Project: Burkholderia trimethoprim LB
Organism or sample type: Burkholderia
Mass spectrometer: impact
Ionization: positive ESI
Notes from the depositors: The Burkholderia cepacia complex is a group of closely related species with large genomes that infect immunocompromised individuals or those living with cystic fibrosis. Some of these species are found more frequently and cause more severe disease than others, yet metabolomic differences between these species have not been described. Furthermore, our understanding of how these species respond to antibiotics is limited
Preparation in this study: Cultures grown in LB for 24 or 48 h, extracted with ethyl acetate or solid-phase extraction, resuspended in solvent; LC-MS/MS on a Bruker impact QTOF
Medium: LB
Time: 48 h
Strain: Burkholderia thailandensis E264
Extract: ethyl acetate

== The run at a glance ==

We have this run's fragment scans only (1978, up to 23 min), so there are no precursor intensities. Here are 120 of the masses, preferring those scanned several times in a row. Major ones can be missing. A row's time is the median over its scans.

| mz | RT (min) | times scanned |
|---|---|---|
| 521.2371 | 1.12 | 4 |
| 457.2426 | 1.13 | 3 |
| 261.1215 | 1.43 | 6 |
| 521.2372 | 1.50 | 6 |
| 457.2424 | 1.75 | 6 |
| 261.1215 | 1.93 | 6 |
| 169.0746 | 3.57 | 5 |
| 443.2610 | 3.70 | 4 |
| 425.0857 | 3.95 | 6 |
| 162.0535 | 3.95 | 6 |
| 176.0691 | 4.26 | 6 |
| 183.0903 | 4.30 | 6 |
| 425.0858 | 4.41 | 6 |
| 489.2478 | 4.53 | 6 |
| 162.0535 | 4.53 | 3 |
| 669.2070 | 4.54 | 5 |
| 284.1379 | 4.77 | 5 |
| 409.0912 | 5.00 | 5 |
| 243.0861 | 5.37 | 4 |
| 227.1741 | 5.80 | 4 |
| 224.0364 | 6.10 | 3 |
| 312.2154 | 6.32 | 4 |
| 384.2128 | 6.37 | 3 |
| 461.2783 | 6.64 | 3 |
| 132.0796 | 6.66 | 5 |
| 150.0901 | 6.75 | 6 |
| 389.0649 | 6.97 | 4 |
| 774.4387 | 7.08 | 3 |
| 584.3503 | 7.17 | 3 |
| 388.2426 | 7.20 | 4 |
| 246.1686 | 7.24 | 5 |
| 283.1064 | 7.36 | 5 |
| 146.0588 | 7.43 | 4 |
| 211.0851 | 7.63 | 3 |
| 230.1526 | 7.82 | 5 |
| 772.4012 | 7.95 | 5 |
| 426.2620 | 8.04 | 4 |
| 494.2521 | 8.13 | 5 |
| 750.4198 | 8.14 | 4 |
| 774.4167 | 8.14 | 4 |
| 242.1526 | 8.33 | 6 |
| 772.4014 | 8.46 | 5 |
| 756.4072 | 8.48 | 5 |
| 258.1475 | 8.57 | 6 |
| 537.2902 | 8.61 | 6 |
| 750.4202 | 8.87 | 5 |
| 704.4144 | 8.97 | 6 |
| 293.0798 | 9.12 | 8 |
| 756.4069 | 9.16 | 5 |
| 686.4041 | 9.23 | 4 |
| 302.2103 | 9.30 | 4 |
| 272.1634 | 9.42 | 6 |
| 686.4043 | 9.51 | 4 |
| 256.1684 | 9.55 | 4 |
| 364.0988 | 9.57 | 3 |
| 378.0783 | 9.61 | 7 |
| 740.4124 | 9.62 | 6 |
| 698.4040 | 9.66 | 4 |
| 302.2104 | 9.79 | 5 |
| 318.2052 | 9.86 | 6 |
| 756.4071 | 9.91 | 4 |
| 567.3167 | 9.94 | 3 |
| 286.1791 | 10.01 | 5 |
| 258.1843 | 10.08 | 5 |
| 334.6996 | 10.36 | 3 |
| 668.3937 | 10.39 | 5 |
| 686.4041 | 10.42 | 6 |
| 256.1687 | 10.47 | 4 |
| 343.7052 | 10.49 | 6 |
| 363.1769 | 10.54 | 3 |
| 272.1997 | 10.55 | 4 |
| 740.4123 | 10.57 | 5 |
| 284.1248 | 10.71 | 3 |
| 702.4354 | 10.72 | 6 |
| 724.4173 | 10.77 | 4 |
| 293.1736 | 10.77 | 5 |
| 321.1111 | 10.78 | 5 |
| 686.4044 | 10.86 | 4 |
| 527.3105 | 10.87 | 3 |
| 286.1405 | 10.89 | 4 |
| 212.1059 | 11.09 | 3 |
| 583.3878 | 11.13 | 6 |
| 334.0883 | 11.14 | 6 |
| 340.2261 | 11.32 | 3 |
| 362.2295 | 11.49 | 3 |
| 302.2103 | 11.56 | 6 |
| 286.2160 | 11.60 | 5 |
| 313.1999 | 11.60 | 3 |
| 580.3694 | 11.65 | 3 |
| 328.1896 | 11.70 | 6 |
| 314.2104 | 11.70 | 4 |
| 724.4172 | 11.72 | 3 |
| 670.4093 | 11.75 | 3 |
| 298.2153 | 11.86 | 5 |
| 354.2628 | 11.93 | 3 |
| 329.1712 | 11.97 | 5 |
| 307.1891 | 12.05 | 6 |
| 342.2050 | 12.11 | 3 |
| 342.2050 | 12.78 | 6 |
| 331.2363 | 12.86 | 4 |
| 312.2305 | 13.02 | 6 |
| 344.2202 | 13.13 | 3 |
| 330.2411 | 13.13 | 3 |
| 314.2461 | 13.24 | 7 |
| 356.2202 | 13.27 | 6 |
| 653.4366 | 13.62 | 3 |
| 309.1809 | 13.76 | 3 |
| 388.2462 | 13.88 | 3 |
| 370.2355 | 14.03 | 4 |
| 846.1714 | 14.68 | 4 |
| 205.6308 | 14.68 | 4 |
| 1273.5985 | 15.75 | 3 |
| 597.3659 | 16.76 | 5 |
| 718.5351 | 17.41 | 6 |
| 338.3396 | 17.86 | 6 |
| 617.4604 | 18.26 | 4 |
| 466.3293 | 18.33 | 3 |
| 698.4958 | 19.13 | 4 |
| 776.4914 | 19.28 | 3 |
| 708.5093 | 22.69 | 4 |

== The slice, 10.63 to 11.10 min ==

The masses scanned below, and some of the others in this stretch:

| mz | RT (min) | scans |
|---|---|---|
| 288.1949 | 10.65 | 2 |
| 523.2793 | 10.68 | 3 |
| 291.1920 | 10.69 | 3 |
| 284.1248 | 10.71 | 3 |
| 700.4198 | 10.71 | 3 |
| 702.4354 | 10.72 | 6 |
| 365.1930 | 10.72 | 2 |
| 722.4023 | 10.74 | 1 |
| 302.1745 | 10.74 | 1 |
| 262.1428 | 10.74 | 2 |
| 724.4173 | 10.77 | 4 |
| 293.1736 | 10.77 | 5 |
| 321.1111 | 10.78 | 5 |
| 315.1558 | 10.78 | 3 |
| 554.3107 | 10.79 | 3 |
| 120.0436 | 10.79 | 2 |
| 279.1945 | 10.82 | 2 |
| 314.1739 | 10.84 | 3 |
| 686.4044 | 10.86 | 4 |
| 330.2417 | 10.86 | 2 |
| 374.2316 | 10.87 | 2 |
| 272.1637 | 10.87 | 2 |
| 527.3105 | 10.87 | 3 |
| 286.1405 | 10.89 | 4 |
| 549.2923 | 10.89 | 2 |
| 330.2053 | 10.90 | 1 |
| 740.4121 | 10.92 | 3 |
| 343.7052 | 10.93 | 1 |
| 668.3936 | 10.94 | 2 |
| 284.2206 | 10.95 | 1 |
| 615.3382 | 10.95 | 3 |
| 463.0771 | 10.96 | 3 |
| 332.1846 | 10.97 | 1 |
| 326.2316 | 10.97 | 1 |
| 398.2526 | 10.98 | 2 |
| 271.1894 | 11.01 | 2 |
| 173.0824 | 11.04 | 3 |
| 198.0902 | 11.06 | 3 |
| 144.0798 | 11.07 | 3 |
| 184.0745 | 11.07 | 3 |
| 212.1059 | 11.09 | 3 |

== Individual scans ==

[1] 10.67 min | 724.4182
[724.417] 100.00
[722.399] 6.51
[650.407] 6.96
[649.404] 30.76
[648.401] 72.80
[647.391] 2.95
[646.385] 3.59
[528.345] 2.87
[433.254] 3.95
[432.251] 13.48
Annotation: Candidate ion formulas, none certain: C36H63NNaO12+ 0.15.

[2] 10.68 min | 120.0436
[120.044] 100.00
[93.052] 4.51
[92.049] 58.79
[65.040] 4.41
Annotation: Likely 2-Aminobenzoic acid, Nc1ccccc1C(=O)O or a close isomer (C7H7NO2, [M+H-H2O]+).
Candidates for C7H7NO2 [M+H-H2O]+, with the chance of each: 0.47 2-Aminobenzoic acid, Nc1ccccc1C(=O)O; 0.53 other
Fragment ions: m/z 120.044 C7H6NO+ (precursor); m/z 92.049 C6H6N+

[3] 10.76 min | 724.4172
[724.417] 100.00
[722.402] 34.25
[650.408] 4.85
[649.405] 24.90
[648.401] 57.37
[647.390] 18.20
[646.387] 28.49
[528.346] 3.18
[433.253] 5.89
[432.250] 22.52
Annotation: Candidate ion formulas, none certain: C45H58NO7+ 0.12.

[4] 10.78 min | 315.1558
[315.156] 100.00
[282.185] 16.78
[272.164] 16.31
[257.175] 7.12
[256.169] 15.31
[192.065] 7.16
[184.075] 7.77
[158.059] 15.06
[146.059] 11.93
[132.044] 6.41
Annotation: Not annotated.

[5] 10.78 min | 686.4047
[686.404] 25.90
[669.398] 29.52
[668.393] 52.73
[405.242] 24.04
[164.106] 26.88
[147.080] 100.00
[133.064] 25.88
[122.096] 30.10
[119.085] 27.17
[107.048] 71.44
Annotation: Neutral losses: H2O to 668.393. Fragments with one fitting formula: 122.096 C8H12N+, 119.085 C9H11+. Candidate ion formulas, none certain: C42H56NO7+ 0.22.

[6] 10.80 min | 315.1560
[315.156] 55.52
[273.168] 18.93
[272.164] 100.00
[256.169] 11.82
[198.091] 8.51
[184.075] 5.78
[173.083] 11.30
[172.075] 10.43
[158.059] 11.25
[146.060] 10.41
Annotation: The ion is C17H24NaO4+. Another ion of the same compound would help confirm this. Much of the strong signal is not assigned to this ion.

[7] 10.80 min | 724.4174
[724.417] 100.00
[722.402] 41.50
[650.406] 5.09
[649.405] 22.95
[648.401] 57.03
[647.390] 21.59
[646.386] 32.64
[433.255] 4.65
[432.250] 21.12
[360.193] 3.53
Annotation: Candidate ion formulas, none certain: C45H58NO7+ 0.12.

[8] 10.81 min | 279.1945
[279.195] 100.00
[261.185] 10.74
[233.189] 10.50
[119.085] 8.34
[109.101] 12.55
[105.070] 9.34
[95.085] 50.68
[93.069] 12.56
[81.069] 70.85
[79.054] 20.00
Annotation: The ion is C17H27O3+.
Fragment ions: m/z 279.195 C17H27O3+ (precursor); m/z 261.185 C17H25O2+; m/z 233.189 C16H25O+; m/z 119.085 C9H11+; m/z 109.101 C8H13+; m/z 105.070 C8H9+; m/z 95.085 C7H11+; m/z 93.069 C7H9+; m/z 81.069 C6H9+; m/z 79.054 C6H7+

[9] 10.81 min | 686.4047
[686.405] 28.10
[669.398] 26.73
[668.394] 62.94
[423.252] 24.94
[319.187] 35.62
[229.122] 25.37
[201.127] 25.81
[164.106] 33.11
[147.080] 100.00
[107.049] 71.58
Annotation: Neutral losses: H2O to 668.394. Candidate ion formulas, none certain: C42H56NO7+ 0.23.

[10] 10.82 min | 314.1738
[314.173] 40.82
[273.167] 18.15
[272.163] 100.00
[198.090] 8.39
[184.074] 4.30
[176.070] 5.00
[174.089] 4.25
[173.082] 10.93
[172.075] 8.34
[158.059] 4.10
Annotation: The ion is C19H24NO3+. Likely class: Quinolines and derivatives.
Fragment ions: m/z 314.173 C19H24NO3+ (precursor); m/z 272.163 C17H22NO2+; m/z 198.090 C13H12NO+; m/z 176.070 C10H10NO2+; m/z 174.089 C11H12NO+; m/z 173.082 C11H11NO+•; m/z 172.075 C11H10NO+; m/z 158.059 C10H8NO+

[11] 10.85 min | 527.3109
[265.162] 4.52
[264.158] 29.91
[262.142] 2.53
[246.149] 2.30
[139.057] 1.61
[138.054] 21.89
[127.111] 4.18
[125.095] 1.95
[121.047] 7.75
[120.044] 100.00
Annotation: Best ion formula, uncertain: C30H43N2O6+.
Candidates for C15H21NO3 [2M+H]+, with the chance of each: 0.26 N-octanoylanthranilic acid, CCCCCCCC(=O)Nc1ccccc1C(=O)O; 0.05 octanoyl 2-aminobenzoate, CCCCCCCC(=O)OC(=O)c1ccccc1N; 0.69 other
Fragment ions: m/z 264.158 C15H22NO3+; m/z 138.054 C7H8NO2+; m/z 127.111 C8H15O+; m/z 120.044 C7H6NO+

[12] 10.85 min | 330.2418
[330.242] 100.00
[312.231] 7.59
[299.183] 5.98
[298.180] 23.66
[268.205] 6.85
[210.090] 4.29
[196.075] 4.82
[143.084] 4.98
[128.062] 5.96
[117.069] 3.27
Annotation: Best ion formula, uncertain: C21H32NO2+. A better scan would help confirm this.

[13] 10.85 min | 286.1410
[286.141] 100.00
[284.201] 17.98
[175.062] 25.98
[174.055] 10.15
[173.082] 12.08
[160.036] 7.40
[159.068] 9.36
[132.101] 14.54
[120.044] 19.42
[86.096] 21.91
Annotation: Candidate ion formulas, none certain: C17H20NO3+ 0.65. The first would be C17H19NO3 as [M+H]+. Assuming C17H20NO3+: fragment formulas: 174.055 C10H8NO2+, 132.101 C6H14NO2+, 120.044 C7H6NO+, 86.096 C5H12N+.

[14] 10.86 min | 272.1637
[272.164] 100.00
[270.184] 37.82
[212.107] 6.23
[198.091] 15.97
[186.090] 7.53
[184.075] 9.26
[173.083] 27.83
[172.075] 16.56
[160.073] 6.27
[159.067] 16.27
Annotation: The ion is C17H22NO2+. Likely class: Quinolines and derivatives.
Fragment ions: m/z 272.164 C17H22NO2+ (precursor); m/z 212.107 C14H14NO+; m/z 198.091 C13H12NO+; m/z 186.090 C12H12NO+; m/z 184.075 C12H10NO+; m/z 173.083 C11H11NO+•; m/z 172.075 C11H10NO+; m/z 159.067 C10H9NO+•

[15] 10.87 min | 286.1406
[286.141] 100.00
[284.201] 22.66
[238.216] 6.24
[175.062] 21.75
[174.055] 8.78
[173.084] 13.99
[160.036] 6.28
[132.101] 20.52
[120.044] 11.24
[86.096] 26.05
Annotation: Fragments with one fitting formula: 86.096 C5H12N+. Possible markers: 86.096 (leucine or isoleucine immonium).

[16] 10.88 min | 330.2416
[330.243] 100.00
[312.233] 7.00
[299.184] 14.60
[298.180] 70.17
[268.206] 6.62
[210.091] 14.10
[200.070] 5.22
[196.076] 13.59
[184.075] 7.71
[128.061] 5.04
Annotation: The ion is C21H32NO2+. A better scan would help confirm this. Much of the strong signal is not assigned to this ion.

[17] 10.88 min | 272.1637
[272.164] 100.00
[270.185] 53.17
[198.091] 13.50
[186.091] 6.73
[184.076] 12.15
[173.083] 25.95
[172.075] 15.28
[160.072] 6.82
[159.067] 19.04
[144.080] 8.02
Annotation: Best ion formula, uncertain: C17H22NO2+. A better scan would help confirm this.
Fragment ions: m/z 272.164 C17H22NO2+ (precursor); m/z 198.091 C13H12NO+; m/z 186.091 C12H12NO+; m/z 184.076 C12H10NO+; m/z 173.083 C11H11NO+•; m/z 172.075 C11H10NO+; m/z 159.067 C10H9NO+•; m/z 144.080 C10H10N+

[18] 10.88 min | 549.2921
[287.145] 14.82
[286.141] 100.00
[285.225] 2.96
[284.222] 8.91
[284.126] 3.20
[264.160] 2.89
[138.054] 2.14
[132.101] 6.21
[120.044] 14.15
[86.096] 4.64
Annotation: Best ion formula, uncertain: C30H42N2NaO6+. Another ion of the same compound would help confirm this.
Fragment ions: m/z 284.222 C16H30NO3+; m/z 132.101 C6H14NO2+; m/z 120.044 C7H6NO+; m/z 86.096 C5H12N+

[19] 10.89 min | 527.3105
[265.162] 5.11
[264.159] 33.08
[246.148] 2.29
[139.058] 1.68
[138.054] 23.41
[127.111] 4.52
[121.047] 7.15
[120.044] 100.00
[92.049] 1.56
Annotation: Best ion formula, uncertain: C30H43N2O6+.
Candidates for C15H21NO3 [2M+H]+, with the chance of each: 0.26 N-octanoylanthranilic acid, CCCCCCCC(=O)Nc1ccccc1C(=O)O; 0.05 octanoyl 2-aminobenzoate, CCCCCCCC(=O)OC(=O)c1ccccc1N; 0.69 other
Fragment ions: m/z 264.159 C15H22NO3+; m/z 138.054 C7H8NO2+; m/z 127.111 C8H15O+; m/z 120.044 C7H6NO+

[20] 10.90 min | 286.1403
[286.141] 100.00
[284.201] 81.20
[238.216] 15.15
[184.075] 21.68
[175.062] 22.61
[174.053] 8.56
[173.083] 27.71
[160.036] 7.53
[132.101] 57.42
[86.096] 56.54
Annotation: Fragments with one fitting formula: 86.096 C5H12N+.

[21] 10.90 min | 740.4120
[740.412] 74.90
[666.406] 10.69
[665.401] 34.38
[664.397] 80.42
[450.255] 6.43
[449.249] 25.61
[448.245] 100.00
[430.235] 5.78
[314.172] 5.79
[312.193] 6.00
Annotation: Candidate ion formulas, none certain: C45H58NO8+ 0.10.

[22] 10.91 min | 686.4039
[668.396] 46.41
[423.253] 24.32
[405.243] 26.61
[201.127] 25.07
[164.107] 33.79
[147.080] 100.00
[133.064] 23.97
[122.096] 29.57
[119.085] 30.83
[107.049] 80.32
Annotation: Neutral losses: H2O to 668.396. Candidate ion formulas, none certain: C35H60NO12+ 0.56; C33H61NNaO12+ 0.19; C42H56NO7+ 0.17. Assuming C35H60NO12+: assigned ions: 668.396 C35H58NO11+, 423.253 C20H39O9+, 405.243 C20H37O8+, 201.127 C14H17O+, 164.107 C10H14NO+, 147.080 C10H11O+, 133.064 C9H9O+, 122.096 C8H12N+, 119.085 C9H11+, 107.049 C7H7O+.

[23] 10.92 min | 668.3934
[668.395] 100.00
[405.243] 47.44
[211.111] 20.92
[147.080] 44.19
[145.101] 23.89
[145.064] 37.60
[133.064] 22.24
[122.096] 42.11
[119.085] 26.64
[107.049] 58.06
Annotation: Candidate ion formulas, none certain: C35H58NO11+ 0.51; C42H54NO6+ 0.16. Assuming C35H58NO11+: assigned product ions: 405.243 C20H37O8+, 211.111 C15H15O+, 147.080 C10H11O+, 145.101 C11H13+, 145.064 C10H9O+, 133.064 C9H9O+, 122.096 C8H12N+, 119.085 C9H11+, 107.049 C7H7O+.

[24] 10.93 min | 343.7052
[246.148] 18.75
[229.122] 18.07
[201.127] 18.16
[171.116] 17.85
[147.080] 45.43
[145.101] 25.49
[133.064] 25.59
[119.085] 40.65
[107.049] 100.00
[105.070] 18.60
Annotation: Fragments with one fitting formula: 119.085 C9H11+, 105.070 C8H9+.

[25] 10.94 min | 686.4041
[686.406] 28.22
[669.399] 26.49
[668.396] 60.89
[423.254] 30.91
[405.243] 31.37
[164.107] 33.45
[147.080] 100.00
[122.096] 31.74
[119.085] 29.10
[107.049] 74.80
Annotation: Neutral losses: H2O to 668.396. Fragments with one fitting formula: 164.107 C10H14NO+, 122.096 C8H12N+, 119.085 C9H11+. Candidate ion formulas, none certain: C42H56NO7+ 0.24.

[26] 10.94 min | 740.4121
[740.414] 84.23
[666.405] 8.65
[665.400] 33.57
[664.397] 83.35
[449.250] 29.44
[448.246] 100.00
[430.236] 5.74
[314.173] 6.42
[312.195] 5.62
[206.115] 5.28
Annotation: Candidate ion formulas, none certain: C45H58NO8+ 0.10.

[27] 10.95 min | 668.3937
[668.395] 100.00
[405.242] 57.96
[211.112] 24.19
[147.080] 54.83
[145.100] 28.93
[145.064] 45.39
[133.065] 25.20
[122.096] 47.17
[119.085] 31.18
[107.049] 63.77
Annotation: Fragments with one fitting formula: 145.100 C11H13+, 122.096 C8H12N+, 119.085 C9H11+. Candidate ion formulas, none certain: C42H54NO6+ 0.19.

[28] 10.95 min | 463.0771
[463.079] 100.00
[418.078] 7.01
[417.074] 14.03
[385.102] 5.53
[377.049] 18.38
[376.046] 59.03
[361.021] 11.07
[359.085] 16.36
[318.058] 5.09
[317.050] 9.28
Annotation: Neutral losses: CH2O2 to 417.074. Candidate ion formulas, none certain: C20H19N2O9S+ 0.31.

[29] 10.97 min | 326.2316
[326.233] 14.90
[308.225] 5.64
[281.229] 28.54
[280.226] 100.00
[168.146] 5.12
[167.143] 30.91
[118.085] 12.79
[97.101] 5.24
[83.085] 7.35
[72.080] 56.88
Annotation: Best ion formula, uncertain: C18H32NO4+.
Candidates for C18H31NO4 [M+H]+, with the chance of each: 0.07 CCCCCCC1C(=O)CCC1CC(=O)NC(C(=O)O)C(C)C (in silico); 0.06 N-<9,10-dihydrojasmonoyl>-(S)-isoleucine, CCCCCC1C(=O)CCC1CC(=O)NC(C(=O)O)C(C)CC; 0.87 other
Fragment ions: m/z 326.233 C18H32NO4+ (precursor); m/z 280.226 C17H30NO2+; m/z 167.143 C11H19O+; m/z 118.085 C5H12NO2+; m/z 97.101 C7H13+; m/z 83.085 C6H11+; m/z 72.080 C4H10N+

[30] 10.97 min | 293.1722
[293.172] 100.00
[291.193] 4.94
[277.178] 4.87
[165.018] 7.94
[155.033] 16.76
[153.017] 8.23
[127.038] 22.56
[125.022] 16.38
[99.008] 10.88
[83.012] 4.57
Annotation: C17H25O4+; most likely C17H24O4 as [M+H]+. No structure assigned.
Fragment ions: m/z 293.172 C17H25O4+ (precursor); m/z 165.018 C8H5O4+; m/z 155.033 C7H7O4+; m/z 153.017 C7H5O4+; m/z 127.038 C6H7O3+; m/z 125.022 C6H5O3+; m/z 99.008 C4H3O3+; m/z 83.012 C4H3O2+

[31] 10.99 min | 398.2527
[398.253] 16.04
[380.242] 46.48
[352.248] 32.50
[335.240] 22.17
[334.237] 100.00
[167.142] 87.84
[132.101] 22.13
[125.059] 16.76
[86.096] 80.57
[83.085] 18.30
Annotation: C21H36NO6+; most likely C21H35NO6 as [M+H]+. No structure assigned. Likely class: Carboxylic acids and derivatives.
Fragment ions: m/z 398.253 C21H36NO6+ (precursor); m/z 380.242 C21H34NO5+; m/z 352.248 C20H34NO4+; m/z 334.237 C20H32NO3+; m/z 167.142 C11H19O+; m/z 132.101 C6H14NO2+; m/z 125.059 C7H9O2+; m/z 86.096 C5H12N+; m/z 83.085 C6H11+

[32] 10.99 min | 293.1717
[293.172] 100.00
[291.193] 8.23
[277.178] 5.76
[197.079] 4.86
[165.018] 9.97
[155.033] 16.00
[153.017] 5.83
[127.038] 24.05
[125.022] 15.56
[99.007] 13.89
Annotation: C17H25O4+; most likely C17H24O4 as [M+H]+. No structure assigned.
Fragment ions: m/z 293.172 C17H25O4+ (precursor); m/z 197.079 C10H13O4+; m/z 165.018 C8H5O4+; m/z 155.033 C7H7O4+; m/z 153.017 C7H5O4+; m/z 127.038 C6H7O3+; m/z 125.022 C6H5O3+; m/z 99.007 C4H3O3+

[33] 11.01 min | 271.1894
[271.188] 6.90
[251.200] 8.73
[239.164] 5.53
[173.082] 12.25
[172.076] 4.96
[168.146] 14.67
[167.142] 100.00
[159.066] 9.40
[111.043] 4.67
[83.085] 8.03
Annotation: Best ion formula, uncertain: C15H27O4+.
Fragment ions: m/z 271.188 C15H27O4+ (precursor); m/z 239.164 C14H23O3+; m/z 167.142 C11H19O+; m/z 111.043 C6H7O2+; m/z 83.085 C6H11+

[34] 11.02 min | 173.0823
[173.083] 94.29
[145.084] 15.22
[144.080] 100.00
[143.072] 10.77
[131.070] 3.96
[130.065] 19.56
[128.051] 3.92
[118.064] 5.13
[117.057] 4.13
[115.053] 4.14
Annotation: Neutral losses: CH2O to 143.072. Fragments with one fitting formula: 144.080 C10H10N+, 130.065 C9H8N+. Possible markers: 130.065 (indole methylene).

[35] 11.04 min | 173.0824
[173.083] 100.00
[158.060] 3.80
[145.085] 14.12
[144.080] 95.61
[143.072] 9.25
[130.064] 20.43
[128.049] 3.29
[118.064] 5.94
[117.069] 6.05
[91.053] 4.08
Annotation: Fragments with one fitting formula: 144.080 C10H10N+, 130.064 C9H8N+, 118.064 C8H8N+, 117.069 C9H9+. Possible markers: 130.064 (indole methylene).

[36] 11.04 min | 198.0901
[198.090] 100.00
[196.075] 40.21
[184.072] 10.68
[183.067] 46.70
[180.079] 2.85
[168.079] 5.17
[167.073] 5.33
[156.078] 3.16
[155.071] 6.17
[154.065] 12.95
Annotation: C13H12NO+; most likely C13H11NO as [M+H]+. No structure assigned.
Fragment ions: m/z 198.090 C13H12NO+ (precursor); m/z 183.067 C12H9NO+•; m/z 180.079 C13H10N+; m/z 168.079 C12H10N+; m/z 154.065 C11H8N+

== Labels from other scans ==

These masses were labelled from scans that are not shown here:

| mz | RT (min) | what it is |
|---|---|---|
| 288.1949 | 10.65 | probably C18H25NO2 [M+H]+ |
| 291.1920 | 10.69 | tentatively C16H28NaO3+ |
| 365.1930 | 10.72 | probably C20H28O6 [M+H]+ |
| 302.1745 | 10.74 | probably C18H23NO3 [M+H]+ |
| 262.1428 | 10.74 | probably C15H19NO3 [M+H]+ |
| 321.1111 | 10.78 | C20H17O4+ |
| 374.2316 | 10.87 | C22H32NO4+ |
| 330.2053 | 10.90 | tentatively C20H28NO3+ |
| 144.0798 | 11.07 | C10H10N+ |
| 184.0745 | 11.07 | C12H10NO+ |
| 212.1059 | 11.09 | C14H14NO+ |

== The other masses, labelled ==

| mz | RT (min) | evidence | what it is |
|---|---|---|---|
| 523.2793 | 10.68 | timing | probably [2M+H]+ of the molecule that gives 262.1428 (C15H19NO3) |
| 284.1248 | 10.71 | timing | probably [M+Na]+ of the molecule that gives 262.1428 (C15H19NO3) |
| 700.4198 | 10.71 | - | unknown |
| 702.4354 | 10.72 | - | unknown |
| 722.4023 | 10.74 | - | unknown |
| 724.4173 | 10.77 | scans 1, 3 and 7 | unknown |
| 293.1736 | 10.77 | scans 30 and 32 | probably C17H24O4 [M+H]+ |
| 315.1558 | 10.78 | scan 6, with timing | probably [M+Na]+ of the molecule that gives 293.1736 (C17H24O4) |
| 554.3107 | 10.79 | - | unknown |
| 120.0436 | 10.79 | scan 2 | likely 2-Aminobenzoic acid or an isomer, C7H7NO2 [M+H-H2O]+ |
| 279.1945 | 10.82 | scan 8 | C17H27O3+ |
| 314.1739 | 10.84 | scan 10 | C19H24NO3+ |
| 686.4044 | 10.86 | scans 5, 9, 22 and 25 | unknown |
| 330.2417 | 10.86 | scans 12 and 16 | tentatively C21H32NO2+ |
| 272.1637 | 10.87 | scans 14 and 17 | C17H22NO2+ |
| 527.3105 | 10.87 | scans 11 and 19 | tentatively C30H43N2O6+ |
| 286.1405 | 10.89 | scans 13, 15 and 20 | unknown |
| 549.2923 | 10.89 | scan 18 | tentatively C30H42N2NaO6+ |
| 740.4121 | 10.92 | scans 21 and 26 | unknown |
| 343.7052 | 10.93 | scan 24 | unknown |
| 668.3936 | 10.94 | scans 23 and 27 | unknown |
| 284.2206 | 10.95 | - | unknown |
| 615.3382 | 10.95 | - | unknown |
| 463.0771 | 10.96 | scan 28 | unknown |
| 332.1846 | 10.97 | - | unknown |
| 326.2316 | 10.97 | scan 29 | tentatively C18H32NO4+ |
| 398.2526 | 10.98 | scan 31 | probably C21H35NO6 [M+H]+ |
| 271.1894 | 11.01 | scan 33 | tentatively C15H27O4+ |
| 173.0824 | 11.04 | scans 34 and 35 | unknown |
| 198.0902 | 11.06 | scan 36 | probably C13H11NO [M+H]+ |

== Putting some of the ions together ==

- At 10.74 min, 3 masses probably come from one molecule, C15H19NO3: 262.1428 [M+H]+, 284.1248 [M+Na]+ and 523.2793 [2M+H]+.
- At 10.77 min, 2 masses probably come from one molecule, C17H24O4: 293.1736 [M+H]+ and 315.1558 [M+Na]+.